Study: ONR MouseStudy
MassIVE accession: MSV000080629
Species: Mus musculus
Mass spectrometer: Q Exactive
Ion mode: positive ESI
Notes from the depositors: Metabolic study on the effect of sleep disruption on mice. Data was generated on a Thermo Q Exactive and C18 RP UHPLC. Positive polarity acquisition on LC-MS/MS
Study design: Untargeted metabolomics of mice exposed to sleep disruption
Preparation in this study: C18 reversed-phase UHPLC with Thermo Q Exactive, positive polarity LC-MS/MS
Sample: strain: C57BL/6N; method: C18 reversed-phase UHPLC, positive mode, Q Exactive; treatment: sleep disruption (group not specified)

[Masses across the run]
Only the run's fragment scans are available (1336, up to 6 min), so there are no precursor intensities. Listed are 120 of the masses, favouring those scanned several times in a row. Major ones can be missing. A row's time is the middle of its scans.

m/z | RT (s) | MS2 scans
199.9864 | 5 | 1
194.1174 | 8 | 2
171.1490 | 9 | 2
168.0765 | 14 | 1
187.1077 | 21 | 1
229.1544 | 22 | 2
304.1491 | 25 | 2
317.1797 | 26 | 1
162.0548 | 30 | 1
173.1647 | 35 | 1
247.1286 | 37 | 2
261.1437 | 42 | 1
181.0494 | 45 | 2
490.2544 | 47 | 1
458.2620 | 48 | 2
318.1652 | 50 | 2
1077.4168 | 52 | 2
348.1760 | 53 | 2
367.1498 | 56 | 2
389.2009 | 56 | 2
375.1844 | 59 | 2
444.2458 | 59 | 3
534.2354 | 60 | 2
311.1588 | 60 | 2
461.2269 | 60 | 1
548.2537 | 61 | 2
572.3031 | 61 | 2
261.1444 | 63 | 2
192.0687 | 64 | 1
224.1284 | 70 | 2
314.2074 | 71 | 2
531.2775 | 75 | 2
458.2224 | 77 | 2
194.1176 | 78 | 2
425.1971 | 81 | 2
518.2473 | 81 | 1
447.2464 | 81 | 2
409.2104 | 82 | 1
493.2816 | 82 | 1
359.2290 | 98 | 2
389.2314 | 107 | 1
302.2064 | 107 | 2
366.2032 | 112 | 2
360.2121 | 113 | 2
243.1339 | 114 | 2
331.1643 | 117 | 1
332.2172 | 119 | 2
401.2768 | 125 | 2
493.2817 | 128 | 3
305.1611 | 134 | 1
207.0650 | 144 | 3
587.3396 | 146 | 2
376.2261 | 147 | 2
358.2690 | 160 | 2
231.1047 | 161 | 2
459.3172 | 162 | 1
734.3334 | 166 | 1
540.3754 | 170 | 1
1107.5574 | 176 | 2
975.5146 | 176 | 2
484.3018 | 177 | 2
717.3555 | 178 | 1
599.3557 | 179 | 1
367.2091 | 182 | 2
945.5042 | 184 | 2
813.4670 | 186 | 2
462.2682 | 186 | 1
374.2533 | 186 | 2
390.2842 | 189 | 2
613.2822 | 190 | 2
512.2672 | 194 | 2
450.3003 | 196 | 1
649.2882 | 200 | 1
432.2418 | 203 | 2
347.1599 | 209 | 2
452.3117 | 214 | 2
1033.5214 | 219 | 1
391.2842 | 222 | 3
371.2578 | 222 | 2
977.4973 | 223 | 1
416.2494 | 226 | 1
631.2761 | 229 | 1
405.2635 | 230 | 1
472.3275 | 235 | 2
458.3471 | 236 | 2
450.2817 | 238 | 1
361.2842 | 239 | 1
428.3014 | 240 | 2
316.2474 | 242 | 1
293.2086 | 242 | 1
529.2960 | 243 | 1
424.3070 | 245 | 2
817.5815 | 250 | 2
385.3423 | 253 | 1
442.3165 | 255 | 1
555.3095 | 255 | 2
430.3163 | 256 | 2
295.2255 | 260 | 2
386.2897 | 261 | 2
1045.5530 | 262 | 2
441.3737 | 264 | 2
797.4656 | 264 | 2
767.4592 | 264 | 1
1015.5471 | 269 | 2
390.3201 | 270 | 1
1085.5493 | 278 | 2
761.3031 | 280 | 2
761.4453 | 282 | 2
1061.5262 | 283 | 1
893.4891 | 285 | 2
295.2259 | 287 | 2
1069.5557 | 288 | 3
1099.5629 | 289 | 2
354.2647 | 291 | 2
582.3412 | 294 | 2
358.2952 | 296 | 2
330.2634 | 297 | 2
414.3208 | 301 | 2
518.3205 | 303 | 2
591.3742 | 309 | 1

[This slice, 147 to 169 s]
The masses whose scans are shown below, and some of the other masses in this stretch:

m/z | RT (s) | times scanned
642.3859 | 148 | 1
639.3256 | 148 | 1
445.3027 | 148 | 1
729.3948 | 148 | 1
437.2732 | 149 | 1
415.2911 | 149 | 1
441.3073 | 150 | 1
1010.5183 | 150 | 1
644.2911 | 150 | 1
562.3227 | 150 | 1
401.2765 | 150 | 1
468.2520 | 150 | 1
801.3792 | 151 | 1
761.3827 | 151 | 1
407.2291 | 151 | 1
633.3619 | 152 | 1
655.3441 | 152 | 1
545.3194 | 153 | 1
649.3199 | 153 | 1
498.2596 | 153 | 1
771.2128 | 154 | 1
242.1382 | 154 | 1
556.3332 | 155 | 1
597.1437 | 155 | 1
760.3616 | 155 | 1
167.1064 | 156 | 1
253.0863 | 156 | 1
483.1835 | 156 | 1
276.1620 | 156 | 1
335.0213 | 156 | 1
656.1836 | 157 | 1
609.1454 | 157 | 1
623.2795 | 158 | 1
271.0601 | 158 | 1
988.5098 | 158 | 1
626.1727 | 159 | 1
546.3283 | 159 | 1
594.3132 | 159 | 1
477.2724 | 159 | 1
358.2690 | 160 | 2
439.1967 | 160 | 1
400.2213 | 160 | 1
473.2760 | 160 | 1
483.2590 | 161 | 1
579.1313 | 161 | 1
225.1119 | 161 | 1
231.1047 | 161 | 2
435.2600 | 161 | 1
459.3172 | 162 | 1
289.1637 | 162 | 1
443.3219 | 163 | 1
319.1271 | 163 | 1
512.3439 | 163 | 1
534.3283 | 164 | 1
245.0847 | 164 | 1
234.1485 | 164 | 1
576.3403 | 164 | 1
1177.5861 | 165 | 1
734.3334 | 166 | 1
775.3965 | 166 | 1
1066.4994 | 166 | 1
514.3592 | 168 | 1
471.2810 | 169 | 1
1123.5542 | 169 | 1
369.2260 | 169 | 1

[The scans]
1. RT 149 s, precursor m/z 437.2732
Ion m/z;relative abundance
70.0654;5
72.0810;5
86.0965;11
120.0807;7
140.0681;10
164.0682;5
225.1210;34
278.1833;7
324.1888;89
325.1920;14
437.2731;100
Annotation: Ion C20H38N4NaO5+, likely [M+Na]+ of C20H38N4O5; structure open. Likely class: Polypeptides.
Annotated peaks: m/z 437.2731 C20H38N4NaO5+ precursor; m/z 324.1888 C14H27N3NaO4+; m/z 278.1833 C13H25N3NaO2+; m/z 225.1210 C9H18N2NaO3+; m/z 164.0682 C7H11NNaO2+; m/z 140.0681 C5H11NNaO2+; m/z 120.0807 C8H10N+; m/z 86.0965 C5H12N+; m/z 72.0810 C4H10N+; m/z 70.0654 C4H8N+

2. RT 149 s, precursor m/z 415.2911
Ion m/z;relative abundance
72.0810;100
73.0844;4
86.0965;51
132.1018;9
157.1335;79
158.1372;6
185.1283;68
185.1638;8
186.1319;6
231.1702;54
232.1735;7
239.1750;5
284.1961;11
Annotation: Elutes with scan 1, and the two masses fit one molecule, C20H38N4O5, as [M+Na]+ there and [M+H]+ here. The ion is then C20H39N4O5+.
Annotated peaks: m/z 284.1961 C14H26N3O3+; m/z 239.1750 C13H23N2O2+; m/z 231.1702 C11H23N2O3+; m/z 185.1638 C10H21N2O+; m/z 185.1283 C9H17N2O2+; m/z 157.1335 C8H17N2O+; m/z 132.1018 C6H14NO2+; m/z 86.0965 C5H12N+; m/z 72.0810 C4H10N+
Structure candidates for C20H38N4O5 [M+H]+, most likely first: CCC(C)C(NC(=O)C(NC(=O)C(NC(=O)C(C)N)C(C)CC)C(C)C)C(=O)O (in silico) (0.07); CCC(C)C(NC(=O)C(C)N)C(=O)NC(C(=O)NC(CC(C)C)C(=O)O)C(C)C (in silico) (0.03); not listed (0.90)

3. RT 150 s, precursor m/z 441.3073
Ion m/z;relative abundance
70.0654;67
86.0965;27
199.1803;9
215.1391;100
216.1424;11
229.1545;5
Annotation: Ion C22H41N4O5+, likely [M+H]+ of C22H40N4O5; structure open.
Annotated peaks: m/z 229.1545 C11H21N2O3+; m/z 215.1391 C10H19N2O3+; m/z 199.1803 C11H23N2O+; m/z 86.0965 C5H12N+; m/z 70.0654 C4H8N+
Structure candidates for C22H40N4O5 [M+H]+, most likely first: CCC(C)C(NC(=O)C(N)CC(C)C)C(=O)N1CCCC1C(=O)NC(C(=O)O)C(C)C (in silico) (0.04); CC(C)CC(N)C(=O)NC(CC(C)C)C(=O)N1CCCC1C(=O)NC(C(=O)O)C(C)C (in silico) (0.03); CCC(C)C(N)C(=O)NC(C(=O)N1CCCC1C(=O)NC(C(=O)O)C(C)C)C(C)CC (in silico) (0.03); not listed (0.90)

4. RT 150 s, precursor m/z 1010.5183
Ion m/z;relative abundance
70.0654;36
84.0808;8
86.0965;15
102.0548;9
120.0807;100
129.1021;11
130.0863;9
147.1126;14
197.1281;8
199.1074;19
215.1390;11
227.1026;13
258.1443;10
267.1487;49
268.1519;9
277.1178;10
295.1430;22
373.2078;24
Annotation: Ion formula C49H72N9O14+; adduct and structure open. Likely class: Carboxylic acids and derivatives.
Annotated peaks: m/z 295.1430 C18H19N2O2+; m/z 277.1178 C14H17N2O4+; m/z 267.1487 C17H19N2O+; m/z 258.1443 C11H20N3O4+; m/z 227.1026 C10H15N2O4+; m/z 215.1390 C10H19N2O3+; m/z 199.1074 C9H15N2O3+; m/z 197.1281 C10H17N2O2+; m/z 147.1126 C6H15N2O2+; m/z 130.0863 C6H12NO2+; m/z 129.1021 C6H13N2O+; m/z 120.0807 C8H10N+; m/z 102.0548 C4H8NO2+; m/z 86.0965 C5H12N+; m/z 84.0808 C5H10N+; m/z 70.0654 C4H8N+

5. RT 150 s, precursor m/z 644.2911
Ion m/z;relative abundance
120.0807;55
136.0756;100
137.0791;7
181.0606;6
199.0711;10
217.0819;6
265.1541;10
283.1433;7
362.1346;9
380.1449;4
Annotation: Ion C31H42N5O10+, likely [M+H]+ of C31H41N5O10; structure open.
Annotated peaks: m/z 380.1449 C17H22N3O7+; m/z 362.1346 C17H20N3O6+; m/z 283.1433 C17H19N2O2+; m/z 265.1541 C14H21N2O3+; m/z 217.0819 C8H13N2O5+; m/z 199.0711 C8H11N2O4+; m/z 181.0606 C8H9N2O3+; m/z 136.0756 C8H10NO+; m/z 120.0807 C8H10N+
Structure candidates for C31H41N5O10 [M+H]+, most likely first: CC(C)C(NC(=O)C(Cc1ccccc1)NC(=O)C(Cc1ccc(O)cc1)NC(=O)C(CO)NC(=O)C(N)CCC(=O)O)C(=O)O (in silico) (0.21); not listed (0.79)

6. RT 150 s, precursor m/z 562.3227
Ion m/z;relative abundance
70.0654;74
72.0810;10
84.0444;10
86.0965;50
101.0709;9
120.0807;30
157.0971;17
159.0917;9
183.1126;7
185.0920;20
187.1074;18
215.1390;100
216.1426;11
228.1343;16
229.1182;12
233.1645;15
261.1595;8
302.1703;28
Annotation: Ion C28H44N5O7+, likely [M+H]+ of C28H43N5O7; structure open.
Annotated peaks: m/z 302.1703 C13H24N3O5+; m/z 261.1595 C15H21N2O2+; m/z 233.1645 C14H21N2O+; m/z 229.1182 C10H17N2O4+; m/z 228.1343 C10H18N3O3+; m/z 215.1390 C10H19N2O3+; m/z 187.1074 C8H15N2O3+; m/z 185.0920 C8H13N2O3+; m/z 183.1126 C9H15N2O2+; m/z 159.0917 C10H11N2+; m/z 157.0971 C7H13N2O2+; m/z 120.0807 C8H10N+; m/z 101.0709 C4H9N2O+; m/z 86.0965 C5H12N+; m/z 84.0444 C4H6NO+; m/z 72.0810 C4H10N+; m/z 70.0654 C4H8N+

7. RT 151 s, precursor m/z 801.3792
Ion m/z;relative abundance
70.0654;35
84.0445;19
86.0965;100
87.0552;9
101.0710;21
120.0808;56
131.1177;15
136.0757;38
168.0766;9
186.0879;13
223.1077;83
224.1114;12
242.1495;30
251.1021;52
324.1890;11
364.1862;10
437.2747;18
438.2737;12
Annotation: Ion C37H53N8O12+, likely [M+H]+ of C37H52N8O12; structure open.
Annotated peaks: m/z 438.2737 C26H36N3O3+; m/z 251.1021 C12H15N2O4+; m/z 242.1495 C11H20N3O3+; m/z 223.1077 C11H15N2O3+; m/z 186.0879 C7H12N3O3+; m/z 168.0766 C7H10N3O2+; m/z 136.0757 C8H10NO+; m/z 131.1177 C6H15N2O+; m/z 120.0808 C8H10N+; m/z 101.0710 C4H9N2O+; m/z 87.0552 C3H7N2O+; m/z 86.0965 C5H12N+; m/z 84.0445 C4H6NO+; m/z 70.0654 C4H8N+
Structure candidates for C37H52N8O12 [M+H]+, most likely first: CC(C)CC(NC(=O)C(Cc1ccc(O)cc1)NC(=O)C(N)CO)C(=O)NC(CCC(N)=O)C(=O)NCC(=O)NC(Cc1ccccc1)C(=O)NC(CO)C(=O)O (in silico) (0.22); not listed (0.78)

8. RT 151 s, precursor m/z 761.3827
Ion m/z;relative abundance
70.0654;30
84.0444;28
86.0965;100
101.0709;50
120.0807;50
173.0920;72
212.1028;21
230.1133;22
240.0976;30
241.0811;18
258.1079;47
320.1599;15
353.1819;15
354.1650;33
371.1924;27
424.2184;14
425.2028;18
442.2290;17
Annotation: Ion C35H53N8O11+, likely [M+H]+ of C35H52N8O11; structure open.
Annotated peaks: m/z 354.1650 C16H24N3O6+; m/z 320.1599 C16H22N3O4+; m/z 258.1079 C10H16N3O5+; m/z 241.0811 C10H13N2O5+; m/z 240.0976 C10H14N3O4+; m/z 230.1133 C9H16N3O4+; m/z 212.1028 C9H14N3O3+; m/z 173.0920 C7H13N2O3+; m/z 120.0807 C8H10N+; m/z 101.0709 C4H9N2O+; m/z 86.0965 C5H12N+; m/z 84.0444 C4H6NO+; m/z 70.0654 C4H8N+

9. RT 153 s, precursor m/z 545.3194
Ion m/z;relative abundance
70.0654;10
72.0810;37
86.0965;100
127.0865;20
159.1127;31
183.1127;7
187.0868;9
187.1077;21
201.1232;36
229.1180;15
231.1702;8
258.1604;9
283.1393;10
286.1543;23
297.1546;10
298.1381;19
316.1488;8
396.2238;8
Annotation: By mass alone: 159.1127 C7H15N2O2+, 127.0865 C6H11N2O+, 86.0965 C5H12N+, 72.0810 C4H10N+, 70.0654 C4H8N+.

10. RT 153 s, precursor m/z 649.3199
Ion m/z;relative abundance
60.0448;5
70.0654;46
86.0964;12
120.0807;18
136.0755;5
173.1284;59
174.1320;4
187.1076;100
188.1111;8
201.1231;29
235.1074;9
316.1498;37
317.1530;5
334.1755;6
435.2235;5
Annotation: Ion C30H45N6O10+, likely [M+H]+ of C30H44N6O10; structure open.
Annotated peaks: m/z 334.1755 C17H24N3O4+; m/z 316.1498 C13H22N3O6+; m/z 235.1074 C12H15N2O3+; m/z 201.1231 C9H17N2O3+; m/z 187.1076 C8H15N2O3+; m/z 173.1284 C8H17N2O2+; m/z 136.0755 C8H10NO+; m/z 120.0807 C8H10N+; m/z 86.0964 C5H12N+; m/z 70.0654 C4H8N+; m/z 60.0448 C2H6NO+
Structure candidates for C30H44N6O10 [M+H]+, most likely first: CC(C)CC(NC(=O)C(N)CO)C(=O)NC(CC(=O)O)C(=O)NC(Cc1ccccc1)C(=O)N1CCCC1C(=O)NC(C)C(=O)O (in silico) (0.17); not listed (0.83)

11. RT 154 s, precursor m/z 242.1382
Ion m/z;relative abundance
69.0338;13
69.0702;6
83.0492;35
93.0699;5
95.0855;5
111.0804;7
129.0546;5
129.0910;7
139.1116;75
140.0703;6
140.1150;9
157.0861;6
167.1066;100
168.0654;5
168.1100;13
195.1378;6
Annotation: Ion formula C12H20NO4+; adduct and structure open.
Annotated peaks: m/z 168.0654 C8H10NO3+ (C4H10O lost); m/z 167.1066 C10H15O2+ (C2H5NO2 lost); m/z 157.0861 C8H13O3+ (C4H7NO lost); m/z 140.0703 C7H10NO2+; m/z 139.1116 C9H15O+; m/z 129.0910 C7H13O2+; m/z 129.0546 C6H9O3+; m/z 111.0804 C7H11O+; m/z 95.0855 C7H11+; m/z 93.0699 C7H9+; m/z 83.0492 C5H7O+; m/z 69.0702 C5H9+; m/z 69.0338 C4H5O+

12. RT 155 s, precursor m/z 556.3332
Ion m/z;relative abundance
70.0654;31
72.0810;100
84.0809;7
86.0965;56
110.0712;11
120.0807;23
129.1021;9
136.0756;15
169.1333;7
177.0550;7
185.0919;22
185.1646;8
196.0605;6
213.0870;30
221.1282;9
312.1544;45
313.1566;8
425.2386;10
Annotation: Ion C26H46N5O8+, likely [M+H]+ of C26H45N5O8; structure open.
Annotated peaks: m/z 425.2386 C20H33N4O6+; m/z 312.1544 C14H22N3O5+; m/z 221.1282 C12H17N2O2+; m/z 213.0870 C9H13N2O4+; m/z 196.0605 C9H10NO4+; m/z 185.1646 C10H21N2O+; m/z 185.0919 C8H13N2O3+; m/z 177.0550 C10H9O3+; m/z 169.1333 C9H17N2O+; m/z 136.0756 C8H10NO+; m/z 129.1021 C6H13N2O+; m/z 120.0807 C8H10N+; m/z 110.0712 C5H8N3+; m/z 86.0965 C5H12N+; m/z 84.0809 C5H10N+; m/z 72.0810 C4H10N+; m/z 70.0654 C4H8N+

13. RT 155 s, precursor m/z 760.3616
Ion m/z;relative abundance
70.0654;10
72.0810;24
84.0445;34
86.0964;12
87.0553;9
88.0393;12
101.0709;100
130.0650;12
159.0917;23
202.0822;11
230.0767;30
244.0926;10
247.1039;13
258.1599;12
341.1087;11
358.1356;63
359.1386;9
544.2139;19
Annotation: Ion C34H50N9O11+, likely [M+H]+ of C34H49N9O11; structure open.
Annotated peaks: m/z 544.2139 C24H30N7O8+; m/z 258.1599 C15H20N3O+; m/z 244.0926 C9H14N3O5+; m/z 230.0767 C8H12N3O5+; m/z 202.0822 C7H12N3O4+; m/z 159.0917 C10H11N2+; m/z 130.0650 C9H8N+; m/z 101.0709 C4H9N2O+; m/z 88.0393 C3H6NO2+; m/z 87.0553 C3H7N2O+; m/z 86.0964 C5H12N+; m/z 84.0445 C4H6NO+; m/z 72.0810 C4H10N+; m/z 70.0654 C4H8N+
Structure candidates for C34H49N9O11 [M+H]+, most likely first: CC(C)C(NC(=O)C(NC(=O)C(Cc1c[nH]c2ccccc12)NC(=O)C(CCC(N)=O)NC(=O)C(CC(=O)O)NC(=O)C(N)CC(N)=O)C(C)C)C(=O)O (in silico) (0.20); not listed (0.80)

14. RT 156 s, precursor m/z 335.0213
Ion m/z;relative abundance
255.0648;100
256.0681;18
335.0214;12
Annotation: Ion C15H11O7S+, likely [M+H]+ of C15H10O7S; structure open.
Annotated peaks: m/z 335.0214 C15H11O7S+ precursor; m/z 255.0648 C15H11O4+ (SO3 lost)
Structure candidates for C15H10O7S [M+H]+, most likely first: Daidzein 4'-sulfate, O=c1c(-c2ccc(OS(=O)(=O)O)cc2)coc2cc(O)ccc12 (0.19); [3-(4-hydroxyphenyl)-4-oxochromen-7-yl] hydrogen sulfate, O=c1c(-c2ccc(O)cc2)coc2cc(OS(=O)(=O)O)ccc12 (0.06); not listed (0.75)

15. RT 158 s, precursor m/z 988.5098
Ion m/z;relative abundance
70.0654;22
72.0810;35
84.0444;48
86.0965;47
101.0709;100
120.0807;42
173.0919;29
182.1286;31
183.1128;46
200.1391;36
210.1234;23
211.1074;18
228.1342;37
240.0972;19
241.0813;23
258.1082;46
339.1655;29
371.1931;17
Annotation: By mass alone: 173.0919 C7H13N2O3+, 120.0807 C8H10N+, 101.0709 C4H9N2O+, 86.0965 C5H12N+, 84.0444 C4H6NO+, 72.0810 C4H10N+, 70.0654 C4H8N+.

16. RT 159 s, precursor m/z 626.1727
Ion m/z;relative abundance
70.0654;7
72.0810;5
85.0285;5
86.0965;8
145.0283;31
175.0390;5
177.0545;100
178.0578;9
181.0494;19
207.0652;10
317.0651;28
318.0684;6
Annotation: Ion C27H32NO16+, likely [M+NH4]+ of C27H28O16; structure open.
Annotated peaks: m/z 317.0651 C16H13O7+; m/z 207.0652 C11H11O4+; m/z 181.0494 C9H9O4+; m/z 177.0545 C10H9O3+; m/z 175.0390 C10H7O3+; m/z 145.0283 C9H5O2+; m/z 85.0285 C4H5O2+

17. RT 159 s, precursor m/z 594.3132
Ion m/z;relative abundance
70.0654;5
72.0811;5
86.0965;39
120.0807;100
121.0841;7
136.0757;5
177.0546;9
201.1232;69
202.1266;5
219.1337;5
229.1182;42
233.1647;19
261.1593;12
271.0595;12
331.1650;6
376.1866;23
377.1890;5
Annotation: [M+H]+ of C28H43N5O9; a weak lead is CC(C)CC(NC(=O)C(NC(=O)C(N)CCC(=O)O)C(C)C)C(=O)NC(Cc1ccccc1)C(=O)NC(CO)C(=O)O or something close to it.
Annotated peaks: m/z 376.1866 C19H26N3O5+; m/z 331.1650 C18H23N2O4+; m/z 271.0595 C15H11O5+; m/z 261.1593 C15H21N2O2+; m/z 233.1647 C14H21N2O+; m/z 229.1182 C10H17N2O4+; m/z 219.1337 C9H19N2O4+; m/z 201.1232 C9H17N2O3+; m/z 177.0546 C10H9O3+; m/z 136.0757 C8H10NO+; m/z 120.0807 C8H10N+; m/z 86.0965 C5H12N+; m/z 72.0811 C4H10N+; m/z 70.0654 C4H8N+

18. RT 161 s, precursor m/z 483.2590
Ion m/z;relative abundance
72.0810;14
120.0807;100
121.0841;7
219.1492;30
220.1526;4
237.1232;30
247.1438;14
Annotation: Ion formula C26H35N4O5+; adduct and structure open.
Annotated peaks: m/z 247.1438 C14H19N2O2+; m/z 237.1232 C12H17N2O3+; m/z 219.1492 C13H19N2O+; m/z 120.0807 C8H10N+; m/z 72.0810 C4H10N+

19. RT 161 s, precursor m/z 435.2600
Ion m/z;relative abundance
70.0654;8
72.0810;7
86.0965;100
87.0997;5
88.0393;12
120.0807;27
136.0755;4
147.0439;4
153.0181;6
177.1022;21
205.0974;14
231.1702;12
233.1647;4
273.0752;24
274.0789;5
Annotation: Ion C22H35N4O5+, likely [M+H]+ of C22H34N4O5; structure open. Likely class: Polypeptides.
Annotated peaks: m/z 233.1647 C14H21N2O+; m/z 231.1702 C11H23N2O3+; m/z 205.0974 C11H13N2O2+; m/z 177.1022 C10H13N2O+; m/z 153.0181 C7H5O4+; m/z 147.0439 C9H7O2+; m/z 136.0755 C8H10NO+; m/z 120.0807 C8H10N+; m/z 88.0393 C3H6NO2+; m/z 86.0965 C5H12N+; m/z 72.0810 C4H10N+; m/z 70.0654 C4H8N+

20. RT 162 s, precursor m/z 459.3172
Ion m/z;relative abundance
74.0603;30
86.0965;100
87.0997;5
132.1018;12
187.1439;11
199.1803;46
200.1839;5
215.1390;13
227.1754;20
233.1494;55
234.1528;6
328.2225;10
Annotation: Ion C22H43N4O6+, likely [M+H]+ of C22H42N4O6; structure open.
Annotated peaks: m/z 328.2225 C16H30N3O4+; m/z 233.1494 C10H21N2O4+; m/z 227.1754 C12H23N2O2+; m/z 215.1390 C10H19N2O3+; m/z 199.1803 C11H23N2O+; m/z 187.1439 C9H19N2O2+; m/z 132.1018 C6H14NO2+; m/z 86.0965 C5H12N+; m/z 74.0603 C3H8NO+

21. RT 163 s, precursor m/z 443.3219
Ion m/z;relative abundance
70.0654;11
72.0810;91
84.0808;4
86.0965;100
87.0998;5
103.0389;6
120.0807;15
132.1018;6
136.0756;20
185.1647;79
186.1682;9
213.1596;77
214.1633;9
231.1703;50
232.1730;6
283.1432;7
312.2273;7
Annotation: Ion C22H43N4O5+, likely [M+H]+ of C22H42N4O5; structure open.
Annotated peaks: m/z 312.2273 C16H30N3O3+; m/z 231.1703 C11H23N2O3+; m/z 213.1596 C11H21N2O2+; m/z 185.1647 C10H21N2O+; m/z 136.0756 C8H10NO+; m/z 132.1018 C6H14NO2+; m/z 120.0807 C8H10N+; m/z 103.0389 C4H7O3+; m/z 86.0965 C5H12N+; m/z 84.0808 C5H10N+; m/z 72.0810 C4H10N+; m/z 70.0654 C4H8N+
Structure candidates for C22H42N4O5 [M+H]+, most likely first: CC(C)CC(NC(=O)C(NC(=O)C(CC(C)C)NC(=O)C(N)C(C)C)C(C)C)C(=O)O (0.11); not listed (0.89)

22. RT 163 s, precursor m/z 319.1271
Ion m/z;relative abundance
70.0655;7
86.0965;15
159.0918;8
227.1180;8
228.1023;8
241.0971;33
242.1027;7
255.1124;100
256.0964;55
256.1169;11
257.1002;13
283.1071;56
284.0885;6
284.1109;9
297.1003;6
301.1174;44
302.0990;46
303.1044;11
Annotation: Ion C16H19N2O5+, likely [M+H]+ of C16H18N2O5; structure open.
Annotated peaks: m/z 301.1174 C16H17N2O4+ (H2O lost); m/z 283.1071 C16H15N2O3+ (2 H2O lost); m/z 256.0964 C15H14NO3+ (CH5NO2 lost); m/z 255.1124 C15H15N2O2+ (CH2O2 + H2O lost); m/z 241.0971 C14H13N2O2+ (C2H6O3 lost); m/z 228.1023 C14H14NO2+ (C2H5NO3 lost); m/z 227.1180 C14H15N2O+ (C2H4O4 lost); m/z 159.0918 C10H11N2+; m/z 86.0965 C5H12N+; m/z 70.0655 C4H8N+
Structure candidates for C16H18N2O5 [M+H]+, most likely first: C=CC1=C(C)C(=O)NC1=CC1(O)NC(=O)C(CCC(=O)O)=C1C (0.16); C=CC1=C(C)C(=O)NC1(O)C=C1NC(=O)C(CCC(=O)O)=C1C (0.15); C=CC1=C(C)C(O)(C=C2NC(=O)C(CCC(=O)O)=C2C)NC1=O (0.12); C=CC1=C(C)C(=CC2(O)NC(=O)C(CCC(=O)O)=C2C)NC1=O (0.12); not listed (0.45)

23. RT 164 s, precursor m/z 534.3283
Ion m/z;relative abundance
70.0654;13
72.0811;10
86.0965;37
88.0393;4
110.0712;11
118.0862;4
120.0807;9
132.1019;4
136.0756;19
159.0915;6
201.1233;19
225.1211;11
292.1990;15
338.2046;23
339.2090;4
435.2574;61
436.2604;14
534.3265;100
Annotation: Ion C25H45N5NaO6+, likely [M+Na]+ of C25H45N5O6; structure open. This ion alone may not settle the call.
Annotated peaks: m/z 534.3265 C25H45N5NaO6+ precursor; m/z 435.2574 C20H36N4NaO5+ (C5H9NO lost); m/z 225.1211 C9H18N2NaO3+; m/z 201.1233 C9H17N2O3+; m/z 159.0915 C10H11N2+; m/z 136.0756 C8H10NO+; m/z 132.1019 C6H14NO2+; m/z 120.0807 C8H10N+; m/z 118.0862 C5H12NO2+; m/z 110.0712 C5H8N3+; m/z 88.0393 C3H6NO2+; m/z 86.0965 C5H12N+; m/z 72.0811 C4H10N+; m/z 70.0654 C4H8N+

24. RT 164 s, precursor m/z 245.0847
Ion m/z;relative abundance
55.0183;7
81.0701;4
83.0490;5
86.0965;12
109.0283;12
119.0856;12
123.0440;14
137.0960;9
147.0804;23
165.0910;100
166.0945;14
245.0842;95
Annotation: By mass alone: 137.0960 C9H13O+, 123.0440 C7H7O2+, 119.0856 C9H11+, 109.0283 C6H5O2+, 55.0183 C3H3O+.

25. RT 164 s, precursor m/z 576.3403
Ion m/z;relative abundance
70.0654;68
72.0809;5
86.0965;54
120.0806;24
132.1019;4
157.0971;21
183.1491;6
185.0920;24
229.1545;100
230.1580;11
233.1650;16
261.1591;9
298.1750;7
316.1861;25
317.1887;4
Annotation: [M+H]+ of C29H45N5O7; a weak lead is CCC(C)C(NC(=O)C(CO)NC(=O)C1CCCN1C(=O)C(CC(C)C)NC(=O)C(N)Cc1ccccc1)C(=O)O or something close to it. Likely class: Polypeptides.
Annotated peaks: m/z 316.1861 C14H26N3O5+; m/z 298.1750 C14H24N3O4+; m/z 261.1591 C15H21N2O2+; m/z 233.1650 C14H21N2O+; m/z 229.1545 C11H21N2O3+; m/z 185.0920 C8H13N2O3+; m/z 183.1491 C10H19N2O+; m/z 157.0971 C7H13N2O2+; m/z 132.1019 C6H14NO2+; m/z 120.0806 C8H10N+; m/z 86.0965 C5H12N+; m/z 72.0809 C4H10N+; m/z 70.0654 C4H8N+

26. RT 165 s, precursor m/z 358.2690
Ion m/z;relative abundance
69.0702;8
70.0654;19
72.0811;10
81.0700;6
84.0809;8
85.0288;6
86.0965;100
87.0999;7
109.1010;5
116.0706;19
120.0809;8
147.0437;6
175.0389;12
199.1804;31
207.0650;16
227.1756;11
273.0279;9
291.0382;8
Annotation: Ion C18H36N3O4+, likely [M+H]+ of C18H35N3O4; structure open. This scan alone may not settle the call.
Annotated peaks: m/z 227.1756 C12H23N2O2+; m/z 199.1804 C11H23N2O+; m/z 175.0389 C10H7O3+; m/z 147.0437 C9H7O2+; m/z 120.0809 C8H10N+; m/z 116.0706 C5H10NO2+; m/z 109.1010 C8H13+; m/z 86.0965 C5H12N+; m/z 85.0288 C4H5O2+; m/z 84.0809 C5H10N+; m/z 81.0700 C6H9+; m/z 72.0811 C4H10N+; m/z 70.0654 C4H8N+; m/z 69.0702 C5H9+
Structure candidates for C18H35N3O4 [M+H]+, most likely first: Leu-leu-leu, CC(C)CC(N)C(=O)NC(CC(C)C)C(=O)NC(CC(C)C)C(=O)O (0.13); Ile-Ile-Ile, CCC(C)C(N)C(=O)NC(C(=O)NC(C(=O)O)C(C)CC)C(C)CC (0.03); not listed (0.84)

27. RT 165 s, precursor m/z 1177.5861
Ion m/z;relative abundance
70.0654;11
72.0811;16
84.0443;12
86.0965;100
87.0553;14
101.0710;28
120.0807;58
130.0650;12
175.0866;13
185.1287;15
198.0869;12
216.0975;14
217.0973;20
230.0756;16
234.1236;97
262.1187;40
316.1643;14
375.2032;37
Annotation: By mass alone: 130.0650 C9H8N+, 120.0807 C8H10N+, 101.0710 C4H9N2O+, 87.0553 C3H7N2O+, 86.0965 C5H12N+, 84.0443 C4H6NO+, 72.0811 C4H10N+, 70.0654 C4H8N+.

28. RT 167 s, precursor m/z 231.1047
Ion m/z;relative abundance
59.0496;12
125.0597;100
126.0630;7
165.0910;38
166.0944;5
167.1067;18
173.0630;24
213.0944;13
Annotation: Best ion formula, uncertain: C11H19O3S+. This scan alone may not settle the call.
Annotated peaks: m/z 213.0944 C11H17O2S+ (H2O lost); m/z 173.0630 C8H13O2S+ (C3H6O lost); m/z 167.1067 C10H15O2+ (CH4OS lost); m/z 165.0910 C10H13O2+; m/z 125.0597 C7H9O2+; m/z 59.0496 C3H7O+

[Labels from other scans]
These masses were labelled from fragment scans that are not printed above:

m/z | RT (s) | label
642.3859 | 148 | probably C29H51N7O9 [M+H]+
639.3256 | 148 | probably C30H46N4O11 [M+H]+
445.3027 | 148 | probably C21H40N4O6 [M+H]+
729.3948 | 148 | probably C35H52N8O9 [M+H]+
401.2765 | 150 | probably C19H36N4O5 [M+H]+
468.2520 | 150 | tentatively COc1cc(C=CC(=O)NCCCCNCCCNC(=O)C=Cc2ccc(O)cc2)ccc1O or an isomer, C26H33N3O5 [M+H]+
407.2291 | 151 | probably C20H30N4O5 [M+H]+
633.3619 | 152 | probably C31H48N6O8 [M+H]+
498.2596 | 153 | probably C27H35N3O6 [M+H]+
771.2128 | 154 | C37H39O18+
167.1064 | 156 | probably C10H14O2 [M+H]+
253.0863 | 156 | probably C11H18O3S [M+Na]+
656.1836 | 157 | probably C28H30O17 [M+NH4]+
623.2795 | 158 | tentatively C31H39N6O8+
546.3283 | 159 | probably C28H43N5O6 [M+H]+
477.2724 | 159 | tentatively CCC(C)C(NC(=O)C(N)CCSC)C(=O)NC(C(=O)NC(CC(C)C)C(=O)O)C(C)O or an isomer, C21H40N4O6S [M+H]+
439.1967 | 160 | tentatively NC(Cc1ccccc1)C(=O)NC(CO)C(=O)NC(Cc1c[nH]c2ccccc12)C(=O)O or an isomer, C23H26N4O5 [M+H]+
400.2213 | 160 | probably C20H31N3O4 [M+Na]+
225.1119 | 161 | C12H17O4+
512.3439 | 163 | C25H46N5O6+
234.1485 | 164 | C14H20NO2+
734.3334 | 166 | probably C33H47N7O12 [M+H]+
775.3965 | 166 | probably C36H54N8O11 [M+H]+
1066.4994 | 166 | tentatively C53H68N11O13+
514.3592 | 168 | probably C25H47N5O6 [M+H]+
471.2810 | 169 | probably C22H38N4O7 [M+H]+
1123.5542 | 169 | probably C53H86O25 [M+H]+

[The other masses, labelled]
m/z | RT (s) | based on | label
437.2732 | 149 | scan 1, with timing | probably [M+Na]+ of the molecule that gives 415.2911 (C20H38N4O5)
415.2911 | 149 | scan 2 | probably C20H38N4O5 [M+H]+
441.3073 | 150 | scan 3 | probably C22H40N4O5 [M+H]+
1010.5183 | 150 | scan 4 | C49H72N9O14+
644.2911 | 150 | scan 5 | probably C31H41N5O10 [M+H]+
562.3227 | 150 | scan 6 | probably C28H43N5O7 [M+H]+
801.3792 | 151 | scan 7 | probably C37H52N8O12 [M+H]+
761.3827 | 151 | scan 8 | probably C35H52N8O11 [M+H]+
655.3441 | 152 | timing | probably [M+Na]+ of the molecule that gives 633.3619 (C31H48N6O8)
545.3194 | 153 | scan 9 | unlabelled
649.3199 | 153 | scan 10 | probably C30H44N6O10 [M+H]+
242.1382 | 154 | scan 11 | C12H20NO4+
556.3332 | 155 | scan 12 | probably C26H45N5O8 [M+H]+
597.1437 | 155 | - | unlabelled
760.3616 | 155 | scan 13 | probably C34H49N9O11 [M+H]+
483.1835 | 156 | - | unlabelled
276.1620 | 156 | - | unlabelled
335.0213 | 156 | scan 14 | probably C15H10O7S [M+H]+
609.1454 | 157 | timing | probably [M+H]+ of the molecule that gives 626.1727 (C27H28O16)
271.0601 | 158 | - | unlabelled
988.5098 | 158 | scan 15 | unlabelled
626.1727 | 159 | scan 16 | probably C27H28O16 [M+NH4]+
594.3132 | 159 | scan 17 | tentatively CC(C)CC(NC(=O)C(NC(=O)C(N)CCC(=O)O)C(C)C)C(=O)NC(Cc1ccccc1)C(=O)NC(CO)C(=O)O or an isomer, C28H43N5O9 [M+H]+
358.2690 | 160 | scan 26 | probably C18H35N3O4 [M+H]+
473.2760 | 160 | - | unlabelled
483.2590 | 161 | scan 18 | C26H35N4O5+
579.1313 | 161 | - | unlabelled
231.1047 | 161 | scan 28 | tentatively C11H19O3S+
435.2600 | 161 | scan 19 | probably C22H34N4O5 [M+H]+
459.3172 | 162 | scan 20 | probably C22H42N4O6 [M+H]+
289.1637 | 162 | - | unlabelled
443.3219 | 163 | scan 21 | probably C22H42N4O5 [M+H]+
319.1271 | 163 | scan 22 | probably C16H18N2O5 [M+H]+
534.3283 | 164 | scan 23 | probably C25H45N5O6 [M+Na]+
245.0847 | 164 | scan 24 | unlabelled
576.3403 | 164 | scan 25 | tentatively CCC(C)C(NC(=O)C(CO)NC(=O)C1CCCN1C(=O)C(CC(C)C)NC(=O)C(N)Cc1ccccc1)C(=O)O or an isomer, C29H45N5O7 [M+H]+
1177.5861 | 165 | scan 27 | unlabelled
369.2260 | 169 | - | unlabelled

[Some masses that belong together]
- At 149 s, 2 masses probably come from one molecule, C20H38N4O5: 415.2911 [M+H]+ and 437.2732 [M+Na]+.
- At 152 s, 2 masses probably come from one molecule, C31H48N6O8: 633.3619 [M+H]+ and 655.3441 [M+Na]+.
- At 159 s, 2 masses probably come from one molecule, C27H28O16: 626.1727 [M+NH4]+ and 609.1454 [M+H]+.